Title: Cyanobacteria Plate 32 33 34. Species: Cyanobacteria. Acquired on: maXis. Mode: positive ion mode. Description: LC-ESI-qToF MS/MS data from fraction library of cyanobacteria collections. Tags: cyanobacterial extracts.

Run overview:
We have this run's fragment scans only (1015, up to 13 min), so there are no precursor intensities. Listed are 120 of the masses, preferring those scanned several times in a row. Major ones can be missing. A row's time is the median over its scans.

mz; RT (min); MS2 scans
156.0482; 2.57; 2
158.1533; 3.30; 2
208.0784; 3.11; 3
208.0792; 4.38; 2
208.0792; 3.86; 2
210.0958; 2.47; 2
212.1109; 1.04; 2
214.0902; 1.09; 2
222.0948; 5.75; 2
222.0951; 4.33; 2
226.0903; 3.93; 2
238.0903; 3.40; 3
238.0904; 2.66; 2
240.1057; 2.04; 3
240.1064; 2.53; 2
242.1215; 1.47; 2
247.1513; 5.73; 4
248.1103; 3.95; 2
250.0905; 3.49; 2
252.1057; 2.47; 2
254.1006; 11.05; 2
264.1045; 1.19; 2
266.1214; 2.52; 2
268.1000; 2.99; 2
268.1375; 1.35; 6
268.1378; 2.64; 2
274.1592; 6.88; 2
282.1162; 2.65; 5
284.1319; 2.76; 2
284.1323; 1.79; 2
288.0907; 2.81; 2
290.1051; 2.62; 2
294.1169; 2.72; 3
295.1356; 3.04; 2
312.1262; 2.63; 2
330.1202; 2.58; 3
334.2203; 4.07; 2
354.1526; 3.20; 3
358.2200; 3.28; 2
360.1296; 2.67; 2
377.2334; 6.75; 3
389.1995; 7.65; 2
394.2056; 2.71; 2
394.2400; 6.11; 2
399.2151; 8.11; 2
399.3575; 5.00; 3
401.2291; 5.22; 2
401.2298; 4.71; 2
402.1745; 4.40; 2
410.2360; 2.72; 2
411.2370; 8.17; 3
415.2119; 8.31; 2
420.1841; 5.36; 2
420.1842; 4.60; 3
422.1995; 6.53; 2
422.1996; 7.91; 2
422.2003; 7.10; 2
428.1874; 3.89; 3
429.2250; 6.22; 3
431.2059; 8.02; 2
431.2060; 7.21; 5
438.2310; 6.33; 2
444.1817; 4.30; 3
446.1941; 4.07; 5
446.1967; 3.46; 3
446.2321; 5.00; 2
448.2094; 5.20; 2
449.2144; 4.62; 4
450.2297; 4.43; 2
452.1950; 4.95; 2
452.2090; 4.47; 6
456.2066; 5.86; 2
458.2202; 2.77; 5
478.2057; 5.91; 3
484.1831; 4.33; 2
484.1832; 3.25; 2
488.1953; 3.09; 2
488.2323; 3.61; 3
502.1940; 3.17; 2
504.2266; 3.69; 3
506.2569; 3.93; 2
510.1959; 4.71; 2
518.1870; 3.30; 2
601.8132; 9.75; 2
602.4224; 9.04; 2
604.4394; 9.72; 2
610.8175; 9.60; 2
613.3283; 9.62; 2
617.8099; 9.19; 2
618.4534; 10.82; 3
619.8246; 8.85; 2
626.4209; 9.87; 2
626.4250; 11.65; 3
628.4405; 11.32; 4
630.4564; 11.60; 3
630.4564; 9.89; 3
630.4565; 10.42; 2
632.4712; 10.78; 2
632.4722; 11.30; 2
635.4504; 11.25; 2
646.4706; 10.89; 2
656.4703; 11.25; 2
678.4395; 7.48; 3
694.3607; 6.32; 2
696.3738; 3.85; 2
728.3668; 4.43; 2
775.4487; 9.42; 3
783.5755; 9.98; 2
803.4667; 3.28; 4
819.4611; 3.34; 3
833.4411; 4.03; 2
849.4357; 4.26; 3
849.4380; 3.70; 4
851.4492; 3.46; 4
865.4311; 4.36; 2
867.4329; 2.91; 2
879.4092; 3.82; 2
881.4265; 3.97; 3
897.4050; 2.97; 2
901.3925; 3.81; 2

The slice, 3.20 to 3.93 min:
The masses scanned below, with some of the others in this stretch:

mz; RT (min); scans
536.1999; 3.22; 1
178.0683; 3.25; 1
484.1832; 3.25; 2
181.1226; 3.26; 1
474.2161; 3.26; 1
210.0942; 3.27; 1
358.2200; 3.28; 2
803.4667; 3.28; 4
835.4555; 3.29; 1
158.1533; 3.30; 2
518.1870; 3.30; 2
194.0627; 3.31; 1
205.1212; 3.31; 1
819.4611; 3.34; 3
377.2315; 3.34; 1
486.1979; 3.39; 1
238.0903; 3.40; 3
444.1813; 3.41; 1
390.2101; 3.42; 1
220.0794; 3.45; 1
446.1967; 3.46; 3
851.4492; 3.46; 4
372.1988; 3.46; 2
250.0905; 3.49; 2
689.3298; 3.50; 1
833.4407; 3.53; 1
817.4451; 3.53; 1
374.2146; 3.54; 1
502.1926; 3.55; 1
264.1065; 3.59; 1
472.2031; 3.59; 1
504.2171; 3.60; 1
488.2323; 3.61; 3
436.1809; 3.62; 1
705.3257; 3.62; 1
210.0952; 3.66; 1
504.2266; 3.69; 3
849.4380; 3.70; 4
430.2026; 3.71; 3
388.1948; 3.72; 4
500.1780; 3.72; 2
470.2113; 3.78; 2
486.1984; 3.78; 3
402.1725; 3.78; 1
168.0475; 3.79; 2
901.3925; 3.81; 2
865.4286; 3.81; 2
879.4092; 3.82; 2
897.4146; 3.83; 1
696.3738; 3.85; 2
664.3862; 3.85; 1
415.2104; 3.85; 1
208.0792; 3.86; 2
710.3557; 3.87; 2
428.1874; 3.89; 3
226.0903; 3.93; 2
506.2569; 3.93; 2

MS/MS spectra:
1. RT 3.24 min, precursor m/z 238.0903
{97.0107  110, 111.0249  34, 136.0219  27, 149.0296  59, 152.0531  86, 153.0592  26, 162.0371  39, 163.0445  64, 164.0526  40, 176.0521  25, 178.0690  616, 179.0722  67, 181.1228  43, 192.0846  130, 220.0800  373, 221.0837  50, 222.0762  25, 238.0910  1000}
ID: Composition C12H16NO2S+; not identified further.
Peaks:
- 238.0910 C12H16NO2S+ (precursor)
- 220.0800 C12H14NOS+
- 192.0846 C11H14NS+
- 176.0521 C10H10NS+
- 164.0526 C9H10NS+
- 163.0445 C9H9NS+•
- 162.0371 C9H8NS+
- 136.0219 C7H6NS+
- 97.0107 C5H5S+

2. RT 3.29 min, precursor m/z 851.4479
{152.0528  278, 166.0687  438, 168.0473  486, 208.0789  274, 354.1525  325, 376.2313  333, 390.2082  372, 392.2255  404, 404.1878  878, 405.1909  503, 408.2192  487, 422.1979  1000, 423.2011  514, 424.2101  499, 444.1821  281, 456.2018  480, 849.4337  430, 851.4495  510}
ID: No confident match or formula.

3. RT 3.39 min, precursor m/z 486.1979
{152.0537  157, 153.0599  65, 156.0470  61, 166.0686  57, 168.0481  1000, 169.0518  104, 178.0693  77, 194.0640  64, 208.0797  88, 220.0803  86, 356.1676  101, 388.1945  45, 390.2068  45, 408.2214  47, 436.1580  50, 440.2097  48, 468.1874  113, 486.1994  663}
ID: Mass differences fit H2O to 468.1874. Tentative formulas, best first: C26H33ClN3O2S+ 0.12.

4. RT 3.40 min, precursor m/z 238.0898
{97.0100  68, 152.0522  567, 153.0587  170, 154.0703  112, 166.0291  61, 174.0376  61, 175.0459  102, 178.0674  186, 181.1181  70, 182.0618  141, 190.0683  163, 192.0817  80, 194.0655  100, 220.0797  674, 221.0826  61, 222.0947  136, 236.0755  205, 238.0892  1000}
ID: Composition C12H16NO2S+; not identified further. A better scan would help confirm this.
Peaks:
- 238.0892 C12H16NO2S+ (precursor)
- 220.0797 C12H14NOS+
- 190.0683 C11H12NS+
- 175.0459 C10H9NS+•
- 174.0376 C10H8NS+
- 97.0100 C5H5S+

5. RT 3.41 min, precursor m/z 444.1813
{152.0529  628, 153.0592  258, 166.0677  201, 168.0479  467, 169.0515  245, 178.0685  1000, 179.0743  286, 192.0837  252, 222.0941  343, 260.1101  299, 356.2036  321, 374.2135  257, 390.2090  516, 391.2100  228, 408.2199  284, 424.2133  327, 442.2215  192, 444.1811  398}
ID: Not annotated.

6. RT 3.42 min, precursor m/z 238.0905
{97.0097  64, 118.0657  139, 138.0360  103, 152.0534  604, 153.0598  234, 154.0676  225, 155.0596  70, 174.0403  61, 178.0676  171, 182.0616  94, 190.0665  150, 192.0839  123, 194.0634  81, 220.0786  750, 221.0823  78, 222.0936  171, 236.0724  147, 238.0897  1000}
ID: Composition C12H16NO2S+; not identified further.
Peaks:
- 238.0897 C12H16NO2S+ (precursor)
- 220.0786 C12H14NOS+
- 194.0634 C10H12NOS+
- 192.0839 C11H14NS+
- 118.0657 C8H8N+
- 97.0097 C5H5S+

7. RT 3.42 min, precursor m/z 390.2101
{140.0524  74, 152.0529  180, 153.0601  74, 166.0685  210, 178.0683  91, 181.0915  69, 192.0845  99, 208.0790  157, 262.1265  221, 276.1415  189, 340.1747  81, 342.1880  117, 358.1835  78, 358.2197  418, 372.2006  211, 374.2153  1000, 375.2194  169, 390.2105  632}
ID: Ion C22H32NO3S+, likely [M+H]+ of C22H31NO3S; structure open.

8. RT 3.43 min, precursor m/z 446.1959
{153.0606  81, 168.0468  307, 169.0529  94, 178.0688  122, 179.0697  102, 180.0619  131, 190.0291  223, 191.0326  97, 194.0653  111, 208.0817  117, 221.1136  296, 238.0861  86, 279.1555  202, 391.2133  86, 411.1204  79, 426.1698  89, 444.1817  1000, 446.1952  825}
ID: Tentative formulas, best first: C19H32N3O7S+ 0.09.

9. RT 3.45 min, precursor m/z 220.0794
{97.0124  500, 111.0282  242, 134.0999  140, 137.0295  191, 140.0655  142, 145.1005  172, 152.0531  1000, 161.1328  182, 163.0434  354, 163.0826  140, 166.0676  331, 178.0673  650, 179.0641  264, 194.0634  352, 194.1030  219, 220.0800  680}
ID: Composition C12H14NOS+; not identified further. This ion alone may not settle the call.
Peaks:
- 220.0800 C12H14NOS+ (precursor)
- 194.0634 C10H12NOS+
- 145.1005 C11H13+
- 137.0295 C7H7NS+•

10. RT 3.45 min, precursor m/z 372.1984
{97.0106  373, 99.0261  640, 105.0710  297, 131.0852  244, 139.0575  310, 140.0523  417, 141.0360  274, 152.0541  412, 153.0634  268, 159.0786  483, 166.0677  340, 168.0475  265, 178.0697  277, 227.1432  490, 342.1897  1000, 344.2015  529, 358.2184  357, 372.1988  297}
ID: Ion formula probably C22H30NO2S+. This ion alone may not settle the call.
Peaks:
- 372.1988 C22H30NO2S+ (precursor)
- 342.1897 C21H28NOS+
- 227.1432 C16H19O+
- 141.0360 C7H9OS+
- 139.0575 C8H11S+
- 131.0852 C10H11+
- 99.0261 C5H7S+
- 97.0106 C5H5S+

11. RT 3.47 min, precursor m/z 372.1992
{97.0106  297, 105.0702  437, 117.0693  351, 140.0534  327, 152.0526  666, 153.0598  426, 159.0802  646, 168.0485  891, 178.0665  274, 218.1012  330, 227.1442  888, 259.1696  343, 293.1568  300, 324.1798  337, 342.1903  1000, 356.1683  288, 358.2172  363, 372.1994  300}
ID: Ion formula probably C22H30NO2S+. This ion alone may not settle the call.
Peaks:
- 372.1994 C22H30NO2S+ (precursor)
- 356.1683 C21H26NO2S+
- 342.1903 C21H28NOS+
- 324.1798 C21H26NS+
- 293.1568 C17H25O2S+
- 259.1696 C17H23O2+
- 227.1442 C16H19O+
- 159.0802 C11H11O+
- 117.0693 C9H9+
- 105.0702 C8H9+
- 97.0106 C5H5S+

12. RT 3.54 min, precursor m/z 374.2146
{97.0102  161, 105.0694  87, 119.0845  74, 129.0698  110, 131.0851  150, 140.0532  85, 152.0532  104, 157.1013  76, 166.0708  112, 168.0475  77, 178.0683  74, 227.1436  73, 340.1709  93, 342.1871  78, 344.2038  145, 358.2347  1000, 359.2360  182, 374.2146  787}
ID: Mass differences fit CH2O to 344.2038. Small ions: 157.1013 C12H13+, 131.0851 C10H11+, 129.0698 C10H9+, 105.0694 C8H9+.

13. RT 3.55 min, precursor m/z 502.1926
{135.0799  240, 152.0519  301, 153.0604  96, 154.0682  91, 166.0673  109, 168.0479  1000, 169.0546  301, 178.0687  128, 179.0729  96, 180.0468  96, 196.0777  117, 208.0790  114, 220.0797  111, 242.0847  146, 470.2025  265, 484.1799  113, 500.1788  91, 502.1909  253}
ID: Mass differences fit H2O to 484.1799. Tentative formulas, best first: C26H32NO7S+ 0.10.

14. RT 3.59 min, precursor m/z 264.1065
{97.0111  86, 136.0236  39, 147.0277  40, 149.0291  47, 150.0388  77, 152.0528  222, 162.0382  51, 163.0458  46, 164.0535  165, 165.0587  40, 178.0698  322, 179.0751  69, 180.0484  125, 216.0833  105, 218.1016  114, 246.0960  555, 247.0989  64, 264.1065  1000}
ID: Ion formula probably C14H18NO2S+.
Peaks:
- 264.1065 C14H18NO2S+ (precursor)
- 246.0960 C14H16NOS+
- 216.0833 C13H14NS+
- 180.0484 C9H10NOS+
- 164.0535 C9H10NS+
- 162.0382 C9H8NS+
- 97.0111 C5H5S+

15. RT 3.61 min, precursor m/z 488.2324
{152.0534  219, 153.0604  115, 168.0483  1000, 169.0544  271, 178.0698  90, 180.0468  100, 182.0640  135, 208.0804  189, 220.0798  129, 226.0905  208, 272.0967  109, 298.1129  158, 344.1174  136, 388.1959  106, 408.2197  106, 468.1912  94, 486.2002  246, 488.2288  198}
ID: Tentative formulas, best first: C23H38NO8S+ 0.30.

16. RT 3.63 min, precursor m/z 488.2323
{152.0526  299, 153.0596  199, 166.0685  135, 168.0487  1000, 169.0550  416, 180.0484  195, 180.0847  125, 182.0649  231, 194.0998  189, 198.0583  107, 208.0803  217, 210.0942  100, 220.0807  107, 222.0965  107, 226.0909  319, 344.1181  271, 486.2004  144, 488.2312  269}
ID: Tentative formulas, best first: C23H38NO8S+ 0.35.

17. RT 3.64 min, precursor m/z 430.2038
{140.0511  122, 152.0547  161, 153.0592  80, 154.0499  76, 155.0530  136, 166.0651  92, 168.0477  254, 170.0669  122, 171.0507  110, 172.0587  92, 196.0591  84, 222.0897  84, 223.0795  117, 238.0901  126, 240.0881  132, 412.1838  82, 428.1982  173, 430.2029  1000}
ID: Ion formula probably C22H33NNaO4S+. This ion alone may not settle the call.
Peaks:
- 238.0901 C12H16NO2S+
- 223.0795 C12H15O2S+
- 172.0587 C5H11NNaO4+
- 155.0530 C8H11OS+
- 154.0499 C7H8NO3+

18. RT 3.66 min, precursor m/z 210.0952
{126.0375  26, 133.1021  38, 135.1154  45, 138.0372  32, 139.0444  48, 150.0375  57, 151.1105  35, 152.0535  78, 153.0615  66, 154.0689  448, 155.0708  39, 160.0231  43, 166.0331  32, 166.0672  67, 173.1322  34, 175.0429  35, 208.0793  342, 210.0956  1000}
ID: Ion formula probably C11H16NOS+.
Peaks:
- 210.0956 C11H16NOS+ (precursor)
- 166.0331 C8H8NOS+
- 150.0375 C8H8NS+
- 139.0444 C7H9NS+•
- 133.1021 C10H13+
- 126.0375 C6H8NS+

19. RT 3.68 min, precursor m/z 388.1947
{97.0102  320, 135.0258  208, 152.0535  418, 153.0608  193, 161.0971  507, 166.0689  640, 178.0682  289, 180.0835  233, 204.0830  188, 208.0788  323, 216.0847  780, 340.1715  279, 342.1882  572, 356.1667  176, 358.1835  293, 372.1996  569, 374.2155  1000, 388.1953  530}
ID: Ion formula probably C22H30NO3S+.
Peaks:
- 388.1953 C22H30NO3S+ (precursor)
- 358.1835 C21H28NO2S+
- 356.1667 C21H26NO2S+
- 342.1882 C21H28NOS+
- 340.1715 C21H26NOS+
- 216.0847 C13H14NS+
- 204.0830 C12H14NS+
- 161.0971 C11H13O+
- 135.0258 C8H7S+
- 97.0102 C5H5S+

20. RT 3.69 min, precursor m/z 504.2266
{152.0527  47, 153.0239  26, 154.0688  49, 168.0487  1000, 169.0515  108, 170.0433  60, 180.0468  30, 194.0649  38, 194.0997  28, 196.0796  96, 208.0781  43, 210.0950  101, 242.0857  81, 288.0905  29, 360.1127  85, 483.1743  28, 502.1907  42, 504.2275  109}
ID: Tentative formulas, best first: C23H38NO9S+ 0.17.

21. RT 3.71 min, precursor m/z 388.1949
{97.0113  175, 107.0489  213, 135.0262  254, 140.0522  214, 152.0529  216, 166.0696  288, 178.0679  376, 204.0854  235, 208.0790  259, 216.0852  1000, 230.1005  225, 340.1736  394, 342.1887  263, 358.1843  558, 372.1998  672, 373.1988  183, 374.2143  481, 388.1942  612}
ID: Ion formula probably C22H30NO3S+.
Peaks:
- 388.1942 C22H30NO3S+ (precursor)
- 358.1843 C21H28NO2S+
- 342.1887 C21H28NOS+
- 340.1736 C21H26NOS+
- 230.1005 C14H16NS+
- 216.0852 C13H14NS+
- 204.0854 C12H14NS+
- 135.0262 C8H7S+
- 107.0489 C7H7O+
- 97.0113 C5H5S+

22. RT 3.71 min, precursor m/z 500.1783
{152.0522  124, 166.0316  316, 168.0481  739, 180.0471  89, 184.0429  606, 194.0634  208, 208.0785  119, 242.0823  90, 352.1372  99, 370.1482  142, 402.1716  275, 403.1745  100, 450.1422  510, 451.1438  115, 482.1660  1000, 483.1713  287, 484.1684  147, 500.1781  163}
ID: Mass differences fit H2O to 482.1660.

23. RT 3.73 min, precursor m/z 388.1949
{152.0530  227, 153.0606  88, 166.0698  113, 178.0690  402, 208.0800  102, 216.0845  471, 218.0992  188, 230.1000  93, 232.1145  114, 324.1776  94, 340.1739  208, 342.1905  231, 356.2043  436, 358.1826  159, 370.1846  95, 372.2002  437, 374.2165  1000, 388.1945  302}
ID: Ion formula probably C22H30NO3S+. A better scan would help confirm this.
Peaks:
- 388.1945 C22H30NO3S+ (precursor)
- 370.1846 C22H28NO2S+
- 358.1826 C21H28NO2S+
- 342.1905 C21H28NOS+
- 340.1739 C21H26NOS+
- 324.1776 C21H26NS+
- 232.1145 C14H18NS+
- 230.1000 C14H16NS+
- 218.0992 C13H16NS+
- 216.0845 C13H14NS+

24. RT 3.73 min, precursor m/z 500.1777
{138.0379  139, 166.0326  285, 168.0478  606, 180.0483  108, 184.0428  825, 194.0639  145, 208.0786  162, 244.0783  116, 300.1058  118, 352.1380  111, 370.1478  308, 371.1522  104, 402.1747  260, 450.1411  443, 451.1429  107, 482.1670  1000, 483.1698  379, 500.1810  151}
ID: Mass differences fit H2O to 482.1670.

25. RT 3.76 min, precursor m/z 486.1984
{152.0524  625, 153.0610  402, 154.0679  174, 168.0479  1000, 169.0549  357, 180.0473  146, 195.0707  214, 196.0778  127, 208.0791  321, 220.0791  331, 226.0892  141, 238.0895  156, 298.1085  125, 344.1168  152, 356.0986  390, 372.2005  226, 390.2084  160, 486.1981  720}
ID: Tentative formulas, best first: C26H33ClN3O2S+ 0.11.

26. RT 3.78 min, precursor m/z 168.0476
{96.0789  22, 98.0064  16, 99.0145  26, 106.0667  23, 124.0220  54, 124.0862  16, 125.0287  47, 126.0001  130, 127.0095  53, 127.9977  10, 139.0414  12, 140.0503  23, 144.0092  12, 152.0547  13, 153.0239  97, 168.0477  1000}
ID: Composition C8H10NOS+; not identified further. Class: Azoles.
Peaks:
- 153.0239 C7H7NOS+•
- 127.0095 C5H5NOS+•
- 126.0001 C5H4NOS+
- 125.0287 C6H7NS+•
- 124.0220 C6H6NS+
- 98.0064 C4H4NS+

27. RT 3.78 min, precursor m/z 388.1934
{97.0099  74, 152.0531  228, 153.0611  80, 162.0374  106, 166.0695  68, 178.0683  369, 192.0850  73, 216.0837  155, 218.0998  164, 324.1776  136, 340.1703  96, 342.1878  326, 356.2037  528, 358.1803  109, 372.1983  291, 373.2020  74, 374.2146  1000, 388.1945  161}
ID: Ion formula probably C22H30NO3S+. A better scan would help confirm this.

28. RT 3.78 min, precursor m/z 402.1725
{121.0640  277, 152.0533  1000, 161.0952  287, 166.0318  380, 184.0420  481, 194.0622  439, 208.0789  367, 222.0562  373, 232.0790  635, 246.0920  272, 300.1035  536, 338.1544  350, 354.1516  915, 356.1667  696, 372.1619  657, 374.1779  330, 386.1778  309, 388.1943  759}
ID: Mass differences fit CO to 374.1779, CH2O to 372.1619, CH2O2 to 356.1667, CH2O2 + H2O to 338.1544.

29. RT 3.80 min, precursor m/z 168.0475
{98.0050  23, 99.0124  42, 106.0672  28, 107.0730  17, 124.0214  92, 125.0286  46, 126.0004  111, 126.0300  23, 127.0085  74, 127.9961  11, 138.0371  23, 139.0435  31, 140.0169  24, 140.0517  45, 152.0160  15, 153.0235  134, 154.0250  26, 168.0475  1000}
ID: Ion C8H10NOS+, likely [M+H]+ of C8H9NOS; structure open. Class: Azoles.
Chance of each structure for C8H9NOS [M+H]+:
- 2-(2-methylcyclopropyl)-1,3-thiazole-5-carbaldehyde, CC1CC1c1ncc(C=O)s1, p=18%
- 2-(2-methylcyclopropyl)-1,3-thiazole-4-carbaldehyde, CC1CC1c1nc(C=O)cs1, p=4%
- 2-(cyclopropylmethyl)-1,3-thiazole-5-carbaldehyde, O=Cc1cnc(CC2CC2)s1, p=3%
- something else, p=75%
Peaks:
- 153.0235 C7H7NOS+•
- 152.0160 C7H6NOS+
- 140.0169 C6H6NOS+
- 127.0085 C5H5NOS+•
- 126.0004 C5H4NOS+
- 125.0286 C6H7NS+•
- 124.0214 C6H6NS+
- 107.0730 C7H9N+•
- 98.0050 C4H4NS+

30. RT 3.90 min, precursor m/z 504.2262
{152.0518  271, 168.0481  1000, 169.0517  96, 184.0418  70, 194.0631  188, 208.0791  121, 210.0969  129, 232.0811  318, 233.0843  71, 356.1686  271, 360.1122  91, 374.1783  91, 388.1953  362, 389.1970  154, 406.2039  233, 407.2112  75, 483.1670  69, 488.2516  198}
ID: Tentative formulas, best first: C23H38NO9S+ 0.15.

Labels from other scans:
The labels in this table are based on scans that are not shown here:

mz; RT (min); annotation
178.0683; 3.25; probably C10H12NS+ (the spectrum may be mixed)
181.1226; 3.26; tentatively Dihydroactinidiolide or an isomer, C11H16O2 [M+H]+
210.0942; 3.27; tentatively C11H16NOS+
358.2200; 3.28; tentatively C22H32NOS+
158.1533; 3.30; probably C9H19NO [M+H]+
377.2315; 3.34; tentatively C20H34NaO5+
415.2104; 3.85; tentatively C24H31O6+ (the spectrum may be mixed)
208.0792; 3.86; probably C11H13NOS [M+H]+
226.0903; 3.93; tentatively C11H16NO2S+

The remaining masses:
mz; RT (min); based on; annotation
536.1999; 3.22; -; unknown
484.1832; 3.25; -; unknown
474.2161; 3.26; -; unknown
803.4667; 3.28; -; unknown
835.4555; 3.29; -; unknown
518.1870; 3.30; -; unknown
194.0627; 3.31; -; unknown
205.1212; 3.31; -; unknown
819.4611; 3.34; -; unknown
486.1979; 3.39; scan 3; unknown
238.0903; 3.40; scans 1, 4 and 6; C12H16NO2S+
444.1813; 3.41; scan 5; unknown
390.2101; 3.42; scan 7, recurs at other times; probably C22H31NO3S [M+H]+ (perhaps background, or a peak's tail)
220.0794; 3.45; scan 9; probably C12H14NOS+
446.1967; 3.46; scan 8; unknown
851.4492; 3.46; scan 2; unknown
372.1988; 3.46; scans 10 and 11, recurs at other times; tentatively C22H30NO2S+ (perhaps background, or a peak's tail)
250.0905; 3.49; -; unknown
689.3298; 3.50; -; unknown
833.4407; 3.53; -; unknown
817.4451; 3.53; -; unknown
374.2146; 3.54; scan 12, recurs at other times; unknown (perhaps background, or a peak's tail)
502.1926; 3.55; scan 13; unknown
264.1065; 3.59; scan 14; tentatively C14H18NO2S+
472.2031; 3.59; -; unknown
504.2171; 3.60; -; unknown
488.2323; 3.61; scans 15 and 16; unknown
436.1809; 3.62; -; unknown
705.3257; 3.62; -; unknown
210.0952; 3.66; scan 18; tentatively C11H16NOS+
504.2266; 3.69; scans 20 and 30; unknown
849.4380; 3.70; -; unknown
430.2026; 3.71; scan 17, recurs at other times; tentatively C22H33NNaO4S+ (perhaps background, or a peak's tail)
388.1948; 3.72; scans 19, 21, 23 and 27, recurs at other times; tentatively C22H30NO3S+ (perhaps background, or a peak's tail)
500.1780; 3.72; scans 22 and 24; unknown
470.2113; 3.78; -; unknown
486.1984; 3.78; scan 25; unknown
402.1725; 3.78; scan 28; unknown
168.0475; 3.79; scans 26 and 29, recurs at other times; probably C8H9NOS [M+H]+ (perhaps background, or a peak's tail)
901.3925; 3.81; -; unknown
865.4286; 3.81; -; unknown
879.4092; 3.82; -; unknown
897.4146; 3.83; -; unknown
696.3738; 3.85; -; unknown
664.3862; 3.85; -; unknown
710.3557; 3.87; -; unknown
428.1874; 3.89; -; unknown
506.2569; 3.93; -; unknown